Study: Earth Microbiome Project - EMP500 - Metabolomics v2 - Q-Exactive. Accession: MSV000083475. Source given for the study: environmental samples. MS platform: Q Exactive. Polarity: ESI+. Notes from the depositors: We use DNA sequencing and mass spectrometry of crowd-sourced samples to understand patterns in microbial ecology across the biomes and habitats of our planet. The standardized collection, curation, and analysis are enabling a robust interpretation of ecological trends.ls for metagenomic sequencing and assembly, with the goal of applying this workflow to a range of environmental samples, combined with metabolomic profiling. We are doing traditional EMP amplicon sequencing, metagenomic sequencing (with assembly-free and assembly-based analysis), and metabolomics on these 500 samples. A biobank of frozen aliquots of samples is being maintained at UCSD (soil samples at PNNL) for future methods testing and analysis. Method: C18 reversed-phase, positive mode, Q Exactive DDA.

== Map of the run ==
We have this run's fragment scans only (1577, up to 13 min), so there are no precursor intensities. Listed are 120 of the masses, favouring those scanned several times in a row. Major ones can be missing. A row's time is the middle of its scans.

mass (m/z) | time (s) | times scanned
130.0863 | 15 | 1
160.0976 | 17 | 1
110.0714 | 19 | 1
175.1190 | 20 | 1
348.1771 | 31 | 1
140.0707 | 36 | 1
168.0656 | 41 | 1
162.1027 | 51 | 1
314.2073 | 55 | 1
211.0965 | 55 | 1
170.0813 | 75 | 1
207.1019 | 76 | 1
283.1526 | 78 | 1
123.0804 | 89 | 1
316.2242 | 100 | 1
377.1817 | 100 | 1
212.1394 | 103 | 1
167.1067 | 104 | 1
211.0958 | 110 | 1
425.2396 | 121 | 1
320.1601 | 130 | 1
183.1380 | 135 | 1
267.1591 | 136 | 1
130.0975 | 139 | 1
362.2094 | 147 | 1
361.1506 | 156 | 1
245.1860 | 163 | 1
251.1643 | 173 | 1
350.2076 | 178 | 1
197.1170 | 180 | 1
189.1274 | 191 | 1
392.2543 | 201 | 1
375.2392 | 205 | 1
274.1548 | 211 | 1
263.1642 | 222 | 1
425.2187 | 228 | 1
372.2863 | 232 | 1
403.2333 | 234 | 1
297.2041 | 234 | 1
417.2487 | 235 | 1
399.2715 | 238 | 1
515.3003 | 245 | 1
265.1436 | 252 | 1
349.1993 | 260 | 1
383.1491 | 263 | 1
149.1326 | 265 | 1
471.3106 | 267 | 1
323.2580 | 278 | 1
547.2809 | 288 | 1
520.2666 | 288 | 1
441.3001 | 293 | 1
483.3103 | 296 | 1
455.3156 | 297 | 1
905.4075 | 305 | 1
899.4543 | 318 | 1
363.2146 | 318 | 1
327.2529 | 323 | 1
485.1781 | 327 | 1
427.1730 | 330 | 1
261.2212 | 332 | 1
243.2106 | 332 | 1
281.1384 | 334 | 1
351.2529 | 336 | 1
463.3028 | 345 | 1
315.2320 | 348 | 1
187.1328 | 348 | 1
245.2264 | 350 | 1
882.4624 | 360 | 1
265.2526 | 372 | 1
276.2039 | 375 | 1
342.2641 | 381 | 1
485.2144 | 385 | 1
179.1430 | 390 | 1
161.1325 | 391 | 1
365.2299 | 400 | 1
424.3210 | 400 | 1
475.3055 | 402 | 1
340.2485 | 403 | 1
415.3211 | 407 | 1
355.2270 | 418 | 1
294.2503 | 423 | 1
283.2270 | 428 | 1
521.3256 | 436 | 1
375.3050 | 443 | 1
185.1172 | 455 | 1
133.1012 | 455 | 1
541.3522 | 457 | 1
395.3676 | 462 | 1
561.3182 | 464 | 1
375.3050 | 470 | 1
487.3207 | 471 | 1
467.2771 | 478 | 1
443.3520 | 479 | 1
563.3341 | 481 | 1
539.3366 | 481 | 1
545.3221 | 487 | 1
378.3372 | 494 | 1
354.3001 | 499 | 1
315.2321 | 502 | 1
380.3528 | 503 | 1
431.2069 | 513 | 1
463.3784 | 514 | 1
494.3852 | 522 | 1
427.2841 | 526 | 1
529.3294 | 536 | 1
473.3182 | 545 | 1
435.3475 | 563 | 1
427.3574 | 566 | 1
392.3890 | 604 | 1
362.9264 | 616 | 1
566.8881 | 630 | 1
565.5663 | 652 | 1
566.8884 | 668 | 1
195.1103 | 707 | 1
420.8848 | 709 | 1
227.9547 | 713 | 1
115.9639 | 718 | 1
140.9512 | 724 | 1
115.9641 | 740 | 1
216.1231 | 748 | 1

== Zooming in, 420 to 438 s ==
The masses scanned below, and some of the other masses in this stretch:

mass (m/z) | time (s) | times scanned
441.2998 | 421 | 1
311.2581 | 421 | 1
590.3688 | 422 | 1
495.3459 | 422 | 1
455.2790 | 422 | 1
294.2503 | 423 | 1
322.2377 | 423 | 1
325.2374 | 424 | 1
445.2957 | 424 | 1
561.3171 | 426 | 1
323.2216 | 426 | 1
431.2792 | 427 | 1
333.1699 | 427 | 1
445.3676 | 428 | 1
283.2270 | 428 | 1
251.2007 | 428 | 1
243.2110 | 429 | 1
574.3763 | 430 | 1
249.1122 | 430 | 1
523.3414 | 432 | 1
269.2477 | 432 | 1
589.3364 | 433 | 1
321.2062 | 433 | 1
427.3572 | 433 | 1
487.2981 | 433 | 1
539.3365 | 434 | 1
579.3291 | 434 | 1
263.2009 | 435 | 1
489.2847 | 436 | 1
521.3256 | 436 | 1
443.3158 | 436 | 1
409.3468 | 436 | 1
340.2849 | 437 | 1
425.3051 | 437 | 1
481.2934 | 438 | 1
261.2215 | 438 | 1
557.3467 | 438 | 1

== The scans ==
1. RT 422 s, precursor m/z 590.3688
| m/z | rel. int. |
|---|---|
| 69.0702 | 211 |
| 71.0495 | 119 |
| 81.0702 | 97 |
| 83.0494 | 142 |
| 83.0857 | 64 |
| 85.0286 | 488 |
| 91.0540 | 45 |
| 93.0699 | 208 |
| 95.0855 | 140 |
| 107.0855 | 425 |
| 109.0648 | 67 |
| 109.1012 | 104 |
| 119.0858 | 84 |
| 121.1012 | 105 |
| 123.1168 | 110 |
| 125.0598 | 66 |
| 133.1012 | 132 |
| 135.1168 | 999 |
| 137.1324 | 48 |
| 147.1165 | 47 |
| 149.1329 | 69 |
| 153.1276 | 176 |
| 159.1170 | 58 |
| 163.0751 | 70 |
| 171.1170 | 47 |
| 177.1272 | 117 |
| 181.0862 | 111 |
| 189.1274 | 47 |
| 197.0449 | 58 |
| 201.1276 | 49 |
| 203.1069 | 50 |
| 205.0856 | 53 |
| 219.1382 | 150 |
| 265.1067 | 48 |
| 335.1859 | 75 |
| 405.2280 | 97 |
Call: Peaks explained: 107.0855 C8H11+, 93.0699 C7H9+, 85.0286 C4H5O2+, 69.0702 C5H9+. C33H52NO8+; most likely C33H48O8 as [M+NH4]+. No structure assigned. Estimated probability 0.93.

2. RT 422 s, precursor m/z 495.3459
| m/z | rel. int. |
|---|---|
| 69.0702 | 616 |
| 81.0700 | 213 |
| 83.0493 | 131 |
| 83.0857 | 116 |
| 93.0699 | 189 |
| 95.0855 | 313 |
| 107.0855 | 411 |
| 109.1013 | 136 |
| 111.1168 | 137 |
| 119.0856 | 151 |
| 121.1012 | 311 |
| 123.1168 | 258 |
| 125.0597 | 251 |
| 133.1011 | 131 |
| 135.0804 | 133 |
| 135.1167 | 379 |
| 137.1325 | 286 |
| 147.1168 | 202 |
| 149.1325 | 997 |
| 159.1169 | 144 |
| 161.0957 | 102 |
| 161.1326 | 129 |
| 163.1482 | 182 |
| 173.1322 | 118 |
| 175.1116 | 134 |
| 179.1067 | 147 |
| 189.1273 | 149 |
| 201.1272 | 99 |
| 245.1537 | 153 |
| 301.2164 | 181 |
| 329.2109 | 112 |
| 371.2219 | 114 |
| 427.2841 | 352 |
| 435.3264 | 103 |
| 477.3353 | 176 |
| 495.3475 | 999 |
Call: Fragments: 149.1325 C11H17+, 107.0855 C8H11+, 69.0702 C5H9+. Ion formula C32H47O4+; adduct and structure open. Estimated probability 0.99. Likely class: Prenol lipids.

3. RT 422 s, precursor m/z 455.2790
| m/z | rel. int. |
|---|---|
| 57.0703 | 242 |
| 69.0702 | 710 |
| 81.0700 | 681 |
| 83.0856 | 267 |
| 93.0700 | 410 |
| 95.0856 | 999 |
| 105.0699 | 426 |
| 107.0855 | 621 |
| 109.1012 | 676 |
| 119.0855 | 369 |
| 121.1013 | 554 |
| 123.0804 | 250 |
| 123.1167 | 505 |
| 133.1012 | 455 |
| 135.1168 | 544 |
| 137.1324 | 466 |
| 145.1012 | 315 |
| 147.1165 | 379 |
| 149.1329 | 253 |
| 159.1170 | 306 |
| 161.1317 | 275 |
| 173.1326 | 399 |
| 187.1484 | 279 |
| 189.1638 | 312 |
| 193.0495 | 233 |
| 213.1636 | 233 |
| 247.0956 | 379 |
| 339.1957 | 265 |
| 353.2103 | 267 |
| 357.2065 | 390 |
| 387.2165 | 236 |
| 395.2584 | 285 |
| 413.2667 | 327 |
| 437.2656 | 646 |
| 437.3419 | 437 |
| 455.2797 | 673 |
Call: Best ion formula, uncertain: C28H39O5+. This ion alone may not settle the call. Estimated probability 0.52.

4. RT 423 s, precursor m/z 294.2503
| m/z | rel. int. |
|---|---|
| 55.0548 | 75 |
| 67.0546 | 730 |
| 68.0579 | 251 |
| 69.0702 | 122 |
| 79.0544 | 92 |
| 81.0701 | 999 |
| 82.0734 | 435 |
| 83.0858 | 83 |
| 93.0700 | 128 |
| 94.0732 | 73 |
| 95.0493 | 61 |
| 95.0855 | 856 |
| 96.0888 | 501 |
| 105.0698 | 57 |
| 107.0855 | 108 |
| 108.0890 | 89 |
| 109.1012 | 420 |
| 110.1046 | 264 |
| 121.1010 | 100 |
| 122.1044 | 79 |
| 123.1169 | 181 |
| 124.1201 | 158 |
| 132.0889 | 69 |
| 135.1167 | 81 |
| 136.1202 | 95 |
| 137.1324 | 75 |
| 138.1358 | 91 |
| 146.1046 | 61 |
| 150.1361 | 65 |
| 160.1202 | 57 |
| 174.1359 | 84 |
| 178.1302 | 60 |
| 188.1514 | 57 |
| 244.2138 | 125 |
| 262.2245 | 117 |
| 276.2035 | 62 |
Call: Losses from the precursor: CH4O to 262.2245. A weak lead: FA 18:3 methyl ester, C19H32O2, [M+H]+. The selected precursor is its M+1 isotope peak. Estimated probability 0.64.

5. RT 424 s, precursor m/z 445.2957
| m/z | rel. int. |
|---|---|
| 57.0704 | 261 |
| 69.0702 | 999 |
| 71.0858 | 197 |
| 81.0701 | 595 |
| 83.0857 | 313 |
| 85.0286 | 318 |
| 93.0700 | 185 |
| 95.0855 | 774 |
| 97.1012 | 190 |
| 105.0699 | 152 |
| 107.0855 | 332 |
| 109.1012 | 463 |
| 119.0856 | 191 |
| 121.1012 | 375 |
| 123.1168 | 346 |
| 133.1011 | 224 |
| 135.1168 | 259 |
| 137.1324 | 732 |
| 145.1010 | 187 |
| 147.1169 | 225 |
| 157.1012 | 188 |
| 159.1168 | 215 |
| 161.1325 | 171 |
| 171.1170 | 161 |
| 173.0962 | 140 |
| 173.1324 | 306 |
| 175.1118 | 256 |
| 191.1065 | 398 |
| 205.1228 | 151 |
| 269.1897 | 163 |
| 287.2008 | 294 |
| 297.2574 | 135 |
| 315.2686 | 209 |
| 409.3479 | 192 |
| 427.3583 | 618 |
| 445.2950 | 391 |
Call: Best ion formula, uncertain: C27H41O5+. A better scan would help confirm this. Estimated probability 0.76.

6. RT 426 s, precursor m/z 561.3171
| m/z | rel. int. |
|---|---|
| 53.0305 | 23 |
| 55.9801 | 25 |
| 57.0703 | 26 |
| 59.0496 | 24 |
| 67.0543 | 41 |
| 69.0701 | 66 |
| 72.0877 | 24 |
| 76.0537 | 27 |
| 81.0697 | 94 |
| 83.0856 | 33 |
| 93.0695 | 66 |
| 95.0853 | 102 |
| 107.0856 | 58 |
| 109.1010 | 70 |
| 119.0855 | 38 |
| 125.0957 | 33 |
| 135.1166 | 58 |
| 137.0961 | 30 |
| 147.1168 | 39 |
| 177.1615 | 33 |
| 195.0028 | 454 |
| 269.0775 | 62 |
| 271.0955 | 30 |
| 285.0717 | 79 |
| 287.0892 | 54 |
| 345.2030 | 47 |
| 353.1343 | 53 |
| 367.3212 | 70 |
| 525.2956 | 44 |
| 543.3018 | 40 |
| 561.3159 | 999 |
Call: C26H51NaO9P+; most likely C26H51O9P as [M+Na]+. No structure assigned. Estimated probability 0.86. Likely class: Glycerophospholipids. A better scan would help confirm this.

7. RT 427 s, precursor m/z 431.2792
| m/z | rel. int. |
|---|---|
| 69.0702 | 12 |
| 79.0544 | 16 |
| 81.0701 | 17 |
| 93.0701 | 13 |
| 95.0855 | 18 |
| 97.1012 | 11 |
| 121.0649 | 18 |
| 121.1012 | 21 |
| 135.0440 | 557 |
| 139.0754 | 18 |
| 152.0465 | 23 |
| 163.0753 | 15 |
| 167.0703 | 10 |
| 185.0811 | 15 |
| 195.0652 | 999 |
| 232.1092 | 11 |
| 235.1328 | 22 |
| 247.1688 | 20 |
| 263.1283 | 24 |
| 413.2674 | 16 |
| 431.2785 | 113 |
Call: Best ion formula, uncertain: C26H39O5+. Estimated probability 0.87.

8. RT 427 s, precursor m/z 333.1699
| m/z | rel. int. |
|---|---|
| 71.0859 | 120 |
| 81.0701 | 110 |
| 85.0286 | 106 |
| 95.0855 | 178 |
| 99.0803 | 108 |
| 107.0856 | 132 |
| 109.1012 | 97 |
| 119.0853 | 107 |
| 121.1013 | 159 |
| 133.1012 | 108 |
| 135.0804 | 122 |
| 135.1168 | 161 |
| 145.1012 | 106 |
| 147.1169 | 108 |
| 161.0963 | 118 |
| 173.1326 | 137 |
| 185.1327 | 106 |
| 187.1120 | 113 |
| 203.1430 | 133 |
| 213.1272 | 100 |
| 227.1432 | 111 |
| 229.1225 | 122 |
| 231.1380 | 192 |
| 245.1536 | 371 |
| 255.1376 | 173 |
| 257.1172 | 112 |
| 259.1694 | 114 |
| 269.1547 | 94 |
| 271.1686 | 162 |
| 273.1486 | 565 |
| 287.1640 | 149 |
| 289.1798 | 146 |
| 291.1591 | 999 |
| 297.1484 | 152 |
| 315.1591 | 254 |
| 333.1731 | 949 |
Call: Ion formula C19H25O5+; adduct and structure open. Estimated probability 1.00.

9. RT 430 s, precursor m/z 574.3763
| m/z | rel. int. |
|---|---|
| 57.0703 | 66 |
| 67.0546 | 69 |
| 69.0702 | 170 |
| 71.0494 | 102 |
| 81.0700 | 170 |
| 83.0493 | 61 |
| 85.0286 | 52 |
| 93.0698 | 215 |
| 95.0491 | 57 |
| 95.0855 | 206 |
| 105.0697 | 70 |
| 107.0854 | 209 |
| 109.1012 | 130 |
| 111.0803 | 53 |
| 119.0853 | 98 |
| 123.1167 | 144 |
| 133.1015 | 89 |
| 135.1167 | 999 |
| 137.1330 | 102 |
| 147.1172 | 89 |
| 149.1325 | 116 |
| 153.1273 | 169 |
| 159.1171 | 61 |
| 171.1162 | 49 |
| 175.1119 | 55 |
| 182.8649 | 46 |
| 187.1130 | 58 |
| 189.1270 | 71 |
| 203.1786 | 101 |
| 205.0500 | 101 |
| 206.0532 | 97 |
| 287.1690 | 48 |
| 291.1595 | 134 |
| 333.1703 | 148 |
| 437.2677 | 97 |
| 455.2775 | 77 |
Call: Small ions: 107.0854 C8H11+, 95.0855 C7H11+, 93.0698 C7H9+, 81.0700 C6H9+, 69.0702 C5H9+. Formula: undetermined. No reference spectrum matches.

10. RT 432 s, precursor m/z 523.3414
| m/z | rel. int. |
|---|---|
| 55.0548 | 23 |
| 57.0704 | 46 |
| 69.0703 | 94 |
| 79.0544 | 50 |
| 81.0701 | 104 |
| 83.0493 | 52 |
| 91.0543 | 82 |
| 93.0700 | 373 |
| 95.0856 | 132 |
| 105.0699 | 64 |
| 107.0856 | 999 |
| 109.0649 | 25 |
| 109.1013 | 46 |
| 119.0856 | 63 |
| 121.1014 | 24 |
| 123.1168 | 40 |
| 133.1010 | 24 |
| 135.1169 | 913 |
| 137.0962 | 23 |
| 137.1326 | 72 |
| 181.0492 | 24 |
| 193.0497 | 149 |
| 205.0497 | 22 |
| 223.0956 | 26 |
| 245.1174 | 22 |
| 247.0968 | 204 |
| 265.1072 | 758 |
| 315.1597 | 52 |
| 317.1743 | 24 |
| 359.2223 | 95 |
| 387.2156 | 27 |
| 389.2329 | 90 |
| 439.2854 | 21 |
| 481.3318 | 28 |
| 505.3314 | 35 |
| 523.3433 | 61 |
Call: Peaks explained: 265.1072 C14H17O5+, 247.0968 C14H15O4+, 107.0856 C8H11+, 93.0700 C7H9+. Best ion formula, uncertain: C33H47O5+. Estimated probability 0.65.

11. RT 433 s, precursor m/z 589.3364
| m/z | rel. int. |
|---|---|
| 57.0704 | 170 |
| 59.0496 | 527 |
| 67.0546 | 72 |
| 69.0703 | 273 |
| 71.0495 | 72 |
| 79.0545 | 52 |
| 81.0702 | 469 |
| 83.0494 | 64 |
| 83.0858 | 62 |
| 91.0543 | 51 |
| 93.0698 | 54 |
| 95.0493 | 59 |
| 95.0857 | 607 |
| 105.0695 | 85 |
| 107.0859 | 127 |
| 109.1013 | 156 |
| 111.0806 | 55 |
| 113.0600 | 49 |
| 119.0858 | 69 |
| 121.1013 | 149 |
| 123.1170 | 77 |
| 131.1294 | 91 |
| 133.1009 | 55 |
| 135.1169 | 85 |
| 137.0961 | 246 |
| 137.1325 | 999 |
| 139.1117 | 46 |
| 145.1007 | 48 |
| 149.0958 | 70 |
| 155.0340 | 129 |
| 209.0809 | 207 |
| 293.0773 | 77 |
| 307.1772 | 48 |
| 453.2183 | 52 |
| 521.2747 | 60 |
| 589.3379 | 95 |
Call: Small ions: 137.1325 C10H17+, 95.0857 C7H11+, 81.0702 C6H9+, 69.0703 C5H9+, 59.0496 C3H7O+. Candidate ion formulas, none certain: C33H49O9+ 0.42. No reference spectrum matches.

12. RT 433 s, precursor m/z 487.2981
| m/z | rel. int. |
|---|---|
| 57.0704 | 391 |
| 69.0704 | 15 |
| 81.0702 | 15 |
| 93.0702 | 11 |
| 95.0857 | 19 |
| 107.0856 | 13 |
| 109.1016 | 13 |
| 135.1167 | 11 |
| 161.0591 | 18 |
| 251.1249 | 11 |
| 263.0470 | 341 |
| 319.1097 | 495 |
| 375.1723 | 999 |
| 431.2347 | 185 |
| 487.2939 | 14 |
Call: Losses from the precursor: C4H8 to 431.2347. Fragments: 375.1723 C21H28O4P+, 319.1097 C17H20O4P+, 263.0470 C13H12O4P+, 57.0704 C4H9+. Tentatively CC(C)(C)c1cc2c(c(C(C)(C)C)c1)OP(=O)(O)Oc1c(cc(C(C)(C)C)cc1C(C)(C)C)C2 (C29H43O4P, [M+H]+). Estimated probability 0.53. Likely class: Organic phosphoric acids and derivatives.
Ranked candidates for C29H43O4P [M+H]+: CC(C)(C)c1cc2c(c(C(C)(C)C)c1)OP(=O)(O)Oc1c(cc(C(C)(C)C)cc1C(C)(C)C)C2: 0.53 | CC(C)(C)c1ccc2c(C(C)(C)C)c1Cc1c(C(C)(C)C)ccc(c1C(C)(C)C)OP(=O)(O)O2: 0.04 | COP1(=O)Oc2c(cc(C(C)(C)C)cc2C(C)(C)C)-c2cc(C(C)(C)C)cc(C(C)(C)C)c2O1: 0.04 | CC(C)(C)c1cc2c(c(C(C)(C)C)c1)Cc1c(cc(C(C)(C)C)cc1C(C)(C)C)OP(=O)(O)O2: 0.04 | not listed: 0.35

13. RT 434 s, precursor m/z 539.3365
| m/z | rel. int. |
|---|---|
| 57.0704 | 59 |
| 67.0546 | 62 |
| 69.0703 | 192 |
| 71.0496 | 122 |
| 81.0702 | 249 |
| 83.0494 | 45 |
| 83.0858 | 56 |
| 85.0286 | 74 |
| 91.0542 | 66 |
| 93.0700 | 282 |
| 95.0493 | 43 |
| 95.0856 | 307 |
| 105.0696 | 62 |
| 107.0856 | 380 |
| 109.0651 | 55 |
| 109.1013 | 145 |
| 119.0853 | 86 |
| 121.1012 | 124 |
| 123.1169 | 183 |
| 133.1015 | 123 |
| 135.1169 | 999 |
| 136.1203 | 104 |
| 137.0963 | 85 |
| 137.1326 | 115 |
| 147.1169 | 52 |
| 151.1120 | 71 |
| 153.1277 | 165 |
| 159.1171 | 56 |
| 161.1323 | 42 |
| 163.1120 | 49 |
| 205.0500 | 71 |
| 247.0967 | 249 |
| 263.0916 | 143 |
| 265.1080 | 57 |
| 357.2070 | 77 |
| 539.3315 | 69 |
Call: Candidate ion formulas, none certain: C33H47O6+ 0.80. If C33H47O6+: assigned ions: 107.0856 C8H11+, 95.0856 C7H11+. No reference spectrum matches. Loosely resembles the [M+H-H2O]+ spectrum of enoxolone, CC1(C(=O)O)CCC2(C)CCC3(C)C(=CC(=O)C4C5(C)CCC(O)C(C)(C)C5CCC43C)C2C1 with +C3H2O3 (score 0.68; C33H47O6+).

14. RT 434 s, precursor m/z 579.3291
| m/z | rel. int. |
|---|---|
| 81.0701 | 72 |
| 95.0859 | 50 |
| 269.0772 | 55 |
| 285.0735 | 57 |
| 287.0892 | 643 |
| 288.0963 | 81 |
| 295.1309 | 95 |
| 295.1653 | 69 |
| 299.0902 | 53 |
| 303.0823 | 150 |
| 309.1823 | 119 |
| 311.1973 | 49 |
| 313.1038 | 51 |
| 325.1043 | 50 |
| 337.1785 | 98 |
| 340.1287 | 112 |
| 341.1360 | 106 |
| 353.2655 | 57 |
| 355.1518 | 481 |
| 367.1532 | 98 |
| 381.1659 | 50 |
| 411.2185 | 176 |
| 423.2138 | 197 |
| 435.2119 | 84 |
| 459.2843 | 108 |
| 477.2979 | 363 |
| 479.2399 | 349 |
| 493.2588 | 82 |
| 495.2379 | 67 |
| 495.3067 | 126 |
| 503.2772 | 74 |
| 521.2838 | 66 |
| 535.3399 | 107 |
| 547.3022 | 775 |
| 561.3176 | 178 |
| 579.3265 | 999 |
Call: Losses from the precursor: H2O to 561.3176, CH4O to 547.3022, CO2 to 535.3399. Assigned product ions: 547.3022 C32H44NaO6+, 355.1518 C19H24NaO5+, 287.0892 C14H16NaO5+. Best ion formula, uncertain: C33H48NaO7+. Estimated probability 0.70.

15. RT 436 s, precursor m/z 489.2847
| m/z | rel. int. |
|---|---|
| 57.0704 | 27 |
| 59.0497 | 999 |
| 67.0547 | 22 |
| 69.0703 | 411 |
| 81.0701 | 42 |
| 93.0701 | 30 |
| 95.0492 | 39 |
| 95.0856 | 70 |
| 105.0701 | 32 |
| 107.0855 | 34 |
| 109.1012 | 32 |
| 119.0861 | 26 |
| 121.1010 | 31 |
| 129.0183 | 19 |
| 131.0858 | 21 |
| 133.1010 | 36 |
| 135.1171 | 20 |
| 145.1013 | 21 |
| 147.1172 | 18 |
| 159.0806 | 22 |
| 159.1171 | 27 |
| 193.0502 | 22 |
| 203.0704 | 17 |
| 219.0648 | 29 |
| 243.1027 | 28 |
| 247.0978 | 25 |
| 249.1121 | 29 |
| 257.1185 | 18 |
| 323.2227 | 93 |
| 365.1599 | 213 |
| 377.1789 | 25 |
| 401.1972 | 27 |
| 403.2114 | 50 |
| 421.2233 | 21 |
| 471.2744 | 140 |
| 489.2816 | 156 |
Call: Assigned product ions: 471.2744 C28H39O6+, 403.2114 C23H31O6+, 365.1599 C19H25O7+, 95.0856 C7H11+, 69.0703 C5H9+, 59.0497 C3H7O+. Ion formula C28H41O7+; adduct and structure open. Estimated probability 1.00.
Ranked candidates for C28H40O7 [M+H]+: CC(=O)C1=C(O)C(CC=C(C)C)(CC=C(C)C)C(=O)C2(CC3C(CCC3(C)O)C(C)(OO)C2)C1=O: 0.18 | not listed: 0.82

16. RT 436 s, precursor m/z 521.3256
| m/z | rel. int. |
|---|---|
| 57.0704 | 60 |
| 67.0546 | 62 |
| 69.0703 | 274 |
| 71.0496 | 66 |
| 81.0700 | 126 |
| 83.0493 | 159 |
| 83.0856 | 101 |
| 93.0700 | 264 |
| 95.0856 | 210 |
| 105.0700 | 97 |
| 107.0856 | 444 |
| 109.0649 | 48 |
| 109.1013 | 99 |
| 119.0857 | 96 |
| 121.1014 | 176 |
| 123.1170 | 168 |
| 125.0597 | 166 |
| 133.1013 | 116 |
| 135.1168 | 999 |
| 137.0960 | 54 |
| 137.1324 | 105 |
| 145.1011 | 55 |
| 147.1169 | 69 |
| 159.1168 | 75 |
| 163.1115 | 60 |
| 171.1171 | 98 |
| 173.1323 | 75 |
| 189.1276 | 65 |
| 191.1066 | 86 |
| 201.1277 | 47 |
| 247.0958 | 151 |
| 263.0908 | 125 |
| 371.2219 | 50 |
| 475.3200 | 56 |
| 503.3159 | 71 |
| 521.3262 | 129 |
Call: Best ion formula, uncertain: C31H46NaO5+. This ion alone may not settle the call. Estimated probability 0.76.

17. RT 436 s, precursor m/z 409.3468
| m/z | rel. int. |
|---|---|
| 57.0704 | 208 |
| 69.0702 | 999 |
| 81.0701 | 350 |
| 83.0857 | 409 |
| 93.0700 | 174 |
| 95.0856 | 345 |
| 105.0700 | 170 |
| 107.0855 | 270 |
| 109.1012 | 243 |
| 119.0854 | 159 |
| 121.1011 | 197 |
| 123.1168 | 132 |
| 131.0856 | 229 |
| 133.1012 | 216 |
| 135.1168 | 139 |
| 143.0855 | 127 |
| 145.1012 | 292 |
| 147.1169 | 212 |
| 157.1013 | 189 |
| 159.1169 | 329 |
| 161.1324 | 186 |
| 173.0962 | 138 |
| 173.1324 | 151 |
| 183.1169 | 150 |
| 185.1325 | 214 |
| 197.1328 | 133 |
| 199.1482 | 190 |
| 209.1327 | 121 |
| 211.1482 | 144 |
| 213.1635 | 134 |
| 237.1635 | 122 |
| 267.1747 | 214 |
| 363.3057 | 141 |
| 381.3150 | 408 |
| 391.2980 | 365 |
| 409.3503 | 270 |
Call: Losses from the precursor: C2H4 to 381.3150, C2H6O to 363.3057. Ion formula C29H45O+; adduct and structure open. A better scan would help confirm this. Estimated probability 0.95.

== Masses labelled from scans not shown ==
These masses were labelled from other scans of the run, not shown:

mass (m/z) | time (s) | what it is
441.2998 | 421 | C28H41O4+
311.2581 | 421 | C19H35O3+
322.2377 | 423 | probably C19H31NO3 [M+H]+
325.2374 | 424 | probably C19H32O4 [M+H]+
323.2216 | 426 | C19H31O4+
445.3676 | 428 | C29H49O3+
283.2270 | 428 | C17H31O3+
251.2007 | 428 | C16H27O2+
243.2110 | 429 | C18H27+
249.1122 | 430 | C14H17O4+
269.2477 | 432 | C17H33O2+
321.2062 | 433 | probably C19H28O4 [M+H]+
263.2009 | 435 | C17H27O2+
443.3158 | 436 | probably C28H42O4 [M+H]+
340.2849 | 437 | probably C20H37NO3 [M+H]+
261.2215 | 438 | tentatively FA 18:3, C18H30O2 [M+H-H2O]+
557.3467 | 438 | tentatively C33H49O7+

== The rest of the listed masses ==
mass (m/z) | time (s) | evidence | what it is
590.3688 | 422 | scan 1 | probably C33H48O8 [M+NH4]+
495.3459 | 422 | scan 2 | C32H47O4+
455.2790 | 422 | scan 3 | tentatively C28H39O5+
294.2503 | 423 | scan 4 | perhaps an isotope peak of C19H33O2+
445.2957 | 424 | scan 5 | tentatively C27H41O5+
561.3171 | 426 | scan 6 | probably C26H51O9P [M+Na]+
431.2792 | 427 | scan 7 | tentatively C26H39O5+
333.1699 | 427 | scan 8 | C19H25O5+
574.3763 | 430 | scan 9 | unknown
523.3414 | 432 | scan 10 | tentatively C33H47O5+
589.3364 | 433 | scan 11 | unknown
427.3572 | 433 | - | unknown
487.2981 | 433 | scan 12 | tentatively CC(C)(C)c1cc2c(c(C(C)(C)C)c1)OP(=O)(O)Oc1c(cc(C(C)(C)C)cc1C(C)(C)C)C2, C29H43O4P [M+H]+, usually a lab contaminant
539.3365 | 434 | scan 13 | unknown
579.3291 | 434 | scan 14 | tentatively C33H48NaO7+
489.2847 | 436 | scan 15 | C28H41O7+
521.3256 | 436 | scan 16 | tentatively C31H46NaO5+
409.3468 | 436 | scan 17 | probably C29H45O+
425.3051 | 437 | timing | probably [M+H-H2O]+ of the molecule that gives 443.3158 (C28H42O4)
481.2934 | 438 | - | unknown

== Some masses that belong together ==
- At 436 s, 2 masses probably come from one molecule, C28H42O4: 443.3158 [M+H]+ and 425.3051 [M+H-H2O]+.